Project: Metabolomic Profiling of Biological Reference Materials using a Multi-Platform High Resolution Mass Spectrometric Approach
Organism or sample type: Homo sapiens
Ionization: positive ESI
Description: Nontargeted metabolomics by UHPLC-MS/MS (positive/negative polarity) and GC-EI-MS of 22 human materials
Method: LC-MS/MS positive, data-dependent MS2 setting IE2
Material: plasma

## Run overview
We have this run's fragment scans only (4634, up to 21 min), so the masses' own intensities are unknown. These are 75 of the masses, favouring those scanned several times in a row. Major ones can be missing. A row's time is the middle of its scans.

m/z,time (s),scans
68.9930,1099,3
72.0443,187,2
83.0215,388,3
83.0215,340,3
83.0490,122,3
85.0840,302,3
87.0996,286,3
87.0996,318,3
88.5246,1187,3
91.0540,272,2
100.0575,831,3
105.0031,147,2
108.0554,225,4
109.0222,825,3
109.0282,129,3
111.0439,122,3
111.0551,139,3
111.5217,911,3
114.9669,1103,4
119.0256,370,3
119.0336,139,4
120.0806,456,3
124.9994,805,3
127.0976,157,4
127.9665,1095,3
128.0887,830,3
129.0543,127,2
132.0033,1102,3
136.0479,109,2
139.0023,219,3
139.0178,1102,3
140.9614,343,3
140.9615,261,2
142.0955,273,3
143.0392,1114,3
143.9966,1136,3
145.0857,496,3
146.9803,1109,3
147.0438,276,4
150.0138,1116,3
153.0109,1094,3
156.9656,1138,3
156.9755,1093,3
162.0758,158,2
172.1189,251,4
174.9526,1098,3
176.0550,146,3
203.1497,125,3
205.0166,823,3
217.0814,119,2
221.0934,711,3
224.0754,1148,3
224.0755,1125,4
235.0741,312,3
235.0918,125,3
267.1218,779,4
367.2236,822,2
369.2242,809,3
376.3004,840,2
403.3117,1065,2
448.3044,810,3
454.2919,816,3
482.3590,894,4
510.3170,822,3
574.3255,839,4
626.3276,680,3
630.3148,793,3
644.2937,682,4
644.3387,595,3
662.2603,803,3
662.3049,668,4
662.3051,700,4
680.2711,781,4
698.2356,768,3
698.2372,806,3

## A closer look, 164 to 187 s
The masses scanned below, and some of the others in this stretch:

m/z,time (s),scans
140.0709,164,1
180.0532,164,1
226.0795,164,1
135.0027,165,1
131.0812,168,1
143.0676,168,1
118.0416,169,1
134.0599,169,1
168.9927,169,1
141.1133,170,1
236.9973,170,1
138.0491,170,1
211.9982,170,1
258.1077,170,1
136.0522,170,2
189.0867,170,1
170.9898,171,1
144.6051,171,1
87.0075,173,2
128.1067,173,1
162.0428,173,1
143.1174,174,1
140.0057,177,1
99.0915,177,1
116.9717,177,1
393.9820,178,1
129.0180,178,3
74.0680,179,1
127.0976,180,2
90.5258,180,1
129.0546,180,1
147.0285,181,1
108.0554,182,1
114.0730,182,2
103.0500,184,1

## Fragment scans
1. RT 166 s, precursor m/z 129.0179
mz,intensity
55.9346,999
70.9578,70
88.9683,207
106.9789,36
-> Likely inorganic or metal-containing ion. (p = 0.80)

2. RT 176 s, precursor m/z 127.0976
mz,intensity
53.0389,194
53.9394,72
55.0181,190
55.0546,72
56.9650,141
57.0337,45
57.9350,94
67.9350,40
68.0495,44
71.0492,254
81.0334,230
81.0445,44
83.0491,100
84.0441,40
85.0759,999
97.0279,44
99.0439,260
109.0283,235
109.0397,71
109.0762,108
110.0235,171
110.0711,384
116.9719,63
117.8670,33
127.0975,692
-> Ion C5H11N4+, likely [M+H]+ of C5H10N4; structure open.

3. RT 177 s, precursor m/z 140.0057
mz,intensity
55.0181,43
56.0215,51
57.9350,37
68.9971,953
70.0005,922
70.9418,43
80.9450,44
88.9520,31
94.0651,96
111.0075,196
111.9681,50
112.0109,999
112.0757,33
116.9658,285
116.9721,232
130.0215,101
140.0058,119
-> The ion is C6H3O4+. The selected precursor is its M+1 isotope peak.

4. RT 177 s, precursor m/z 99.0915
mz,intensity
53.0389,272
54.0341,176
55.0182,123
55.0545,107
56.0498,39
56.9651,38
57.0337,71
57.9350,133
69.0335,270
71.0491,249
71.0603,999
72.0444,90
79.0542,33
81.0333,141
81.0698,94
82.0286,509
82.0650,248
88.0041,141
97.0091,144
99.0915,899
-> Ion C5H11N2+, likely [M+H]+ of C5H10N2; structure open. (p = 0.71).
Annotated peaks:
  99.0915 precursor
  82.0650 C5H8N+ (loss of NH3)
  71.0603 C3H7N2+ (loss of C2H4)
  55.0545 C4H7+ (loss of CH4N2)
  54.0341 C3H4N+ (loss of C2H7N)
  53.0389 C4H5+ (loss of CH6N2)

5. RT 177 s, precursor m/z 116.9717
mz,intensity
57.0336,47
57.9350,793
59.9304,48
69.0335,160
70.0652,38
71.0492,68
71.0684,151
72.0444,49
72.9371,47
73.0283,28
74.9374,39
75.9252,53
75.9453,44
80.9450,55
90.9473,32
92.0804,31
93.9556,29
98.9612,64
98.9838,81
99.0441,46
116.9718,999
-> Likely inorganic or metal-containing ion. (p = 0.80)

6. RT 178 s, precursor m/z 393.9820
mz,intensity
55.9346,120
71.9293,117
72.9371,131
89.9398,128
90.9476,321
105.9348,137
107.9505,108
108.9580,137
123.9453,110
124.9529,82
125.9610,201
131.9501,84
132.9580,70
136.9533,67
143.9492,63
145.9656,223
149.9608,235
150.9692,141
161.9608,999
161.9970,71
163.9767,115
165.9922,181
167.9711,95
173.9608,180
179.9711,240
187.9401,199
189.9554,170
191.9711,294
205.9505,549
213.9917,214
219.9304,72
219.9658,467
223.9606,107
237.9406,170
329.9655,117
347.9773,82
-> Likely inorganic or metal-containing ion. (p = 0.80)

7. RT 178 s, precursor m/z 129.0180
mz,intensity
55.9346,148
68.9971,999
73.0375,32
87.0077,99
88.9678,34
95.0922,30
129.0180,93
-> Tentative composition C5H5O4+. (p = 0.79).
Annotated peaks:
  129.0180 precursor
  87.0077 C3H3O3+ (loss of C2H2O)
  68.9971 C3HO2+ (loss of C2H4O2)

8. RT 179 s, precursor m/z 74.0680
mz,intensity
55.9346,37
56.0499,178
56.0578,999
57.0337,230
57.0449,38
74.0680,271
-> The ion is C4H9O+. The selected precursor is its M+1 isotope peak.

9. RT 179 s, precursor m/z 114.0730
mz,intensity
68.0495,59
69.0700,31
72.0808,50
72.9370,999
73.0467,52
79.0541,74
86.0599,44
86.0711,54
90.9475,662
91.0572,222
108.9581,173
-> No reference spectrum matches. No formula scored well.

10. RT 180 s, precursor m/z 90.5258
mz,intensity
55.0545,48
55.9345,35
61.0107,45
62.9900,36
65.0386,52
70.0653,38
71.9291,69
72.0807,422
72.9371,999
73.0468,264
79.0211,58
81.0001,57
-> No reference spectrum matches. No formula scored well.

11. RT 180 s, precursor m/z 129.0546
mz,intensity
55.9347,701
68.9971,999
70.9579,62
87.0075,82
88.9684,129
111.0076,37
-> Tentative composition C6H9O3+. (p = 0.81).
Annotated peaks:
  87.0075 C3H3O3+ (loss of C3H6)
  68.9971 C3HO2+ (loss of C3H8O)

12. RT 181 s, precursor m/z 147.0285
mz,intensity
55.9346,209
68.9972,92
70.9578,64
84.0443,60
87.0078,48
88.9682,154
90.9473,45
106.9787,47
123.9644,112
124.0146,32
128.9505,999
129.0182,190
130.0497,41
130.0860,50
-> Likely inorganic or metal-containing ion. (p = 0.80)

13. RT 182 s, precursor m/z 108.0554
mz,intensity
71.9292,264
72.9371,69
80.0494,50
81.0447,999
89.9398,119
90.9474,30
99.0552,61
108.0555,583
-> Ion C5H6N3+, likely [M+H]+ of C5H5N3; structure open. (p = 0.89).
Annotated peaks:
  108.0555 precursor
  81.0447 C4H5N2+ (loss of HCN)
Ranked candidates for C5H5N3 [M+H]+:
  2-(1H-pyrazol-5-yl)acetonitrile, N#CCc1ccn[nH]1: 0.07
  2-(1H-imidazol-5-yl)acetonitrile, N#CCc1cnc[nH]1: 0.07
  not listed: 0.86

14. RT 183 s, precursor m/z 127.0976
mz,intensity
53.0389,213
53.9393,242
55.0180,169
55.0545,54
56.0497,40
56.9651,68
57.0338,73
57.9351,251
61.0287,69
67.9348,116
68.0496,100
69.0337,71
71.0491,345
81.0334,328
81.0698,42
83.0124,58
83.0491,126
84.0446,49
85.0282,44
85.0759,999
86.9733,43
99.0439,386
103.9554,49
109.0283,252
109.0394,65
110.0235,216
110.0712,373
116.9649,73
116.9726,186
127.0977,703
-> Ion C5H11N4+, likely [M+H]+ of C5H10N4; structure open.

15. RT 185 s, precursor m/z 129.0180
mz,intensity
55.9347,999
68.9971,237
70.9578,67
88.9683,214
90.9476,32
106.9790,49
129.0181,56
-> Likely inorganic or metal-containing ion. (p = 0.80)

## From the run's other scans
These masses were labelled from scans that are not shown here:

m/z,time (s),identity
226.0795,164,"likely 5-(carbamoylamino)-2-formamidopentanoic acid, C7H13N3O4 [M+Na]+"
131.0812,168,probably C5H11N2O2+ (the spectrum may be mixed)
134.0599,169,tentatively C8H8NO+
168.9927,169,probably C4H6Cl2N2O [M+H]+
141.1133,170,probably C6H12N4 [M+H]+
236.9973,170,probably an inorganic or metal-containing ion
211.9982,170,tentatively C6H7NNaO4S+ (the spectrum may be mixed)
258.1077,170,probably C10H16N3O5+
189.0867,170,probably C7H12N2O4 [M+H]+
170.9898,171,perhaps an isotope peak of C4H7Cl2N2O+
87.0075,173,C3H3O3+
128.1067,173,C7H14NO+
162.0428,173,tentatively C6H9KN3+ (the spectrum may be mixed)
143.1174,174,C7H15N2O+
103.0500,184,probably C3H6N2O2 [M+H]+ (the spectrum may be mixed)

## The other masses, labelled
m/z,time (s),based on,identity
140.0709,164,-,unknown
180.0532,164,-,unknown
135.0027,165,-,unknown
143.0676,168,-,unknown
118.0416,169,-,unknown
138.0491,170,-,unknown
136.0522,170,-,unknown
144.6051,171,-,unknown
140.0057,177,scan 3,perhaps an isotope peak of C6H3O4+
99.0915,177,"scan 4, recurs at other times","probably C5H10N2 [M+H]+ (perhaps background, or a peak's tail)"
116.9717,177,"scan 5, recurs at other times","probably an inorganic or metal-containing ion (perhaps background, or a peak's tail)"
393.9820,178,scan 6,probably an inorganic or metal-containing ion
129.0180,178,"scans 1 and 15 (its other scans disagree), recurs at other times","probably an inorganic or metal-containing ion (perhaps background, or a peak's tail)"
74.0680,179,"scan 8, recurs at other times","perhaps an isotope peak of C4H9O+ (perhaps background, or a peak's tail)"
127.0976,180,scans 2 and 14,probably C5H10N4 [M+H]+
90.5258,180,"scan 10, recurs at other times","unknown (perhaps background, or a peak's tail)"
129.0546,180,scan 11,tentatively C6H9O3+
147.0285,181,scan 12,probably an inorganic or metal-containing ion
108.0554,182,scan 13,probably C5H5N3 [M+H]+
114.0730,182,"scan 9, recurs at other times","unknown (perhaps background, or a peak's tail)"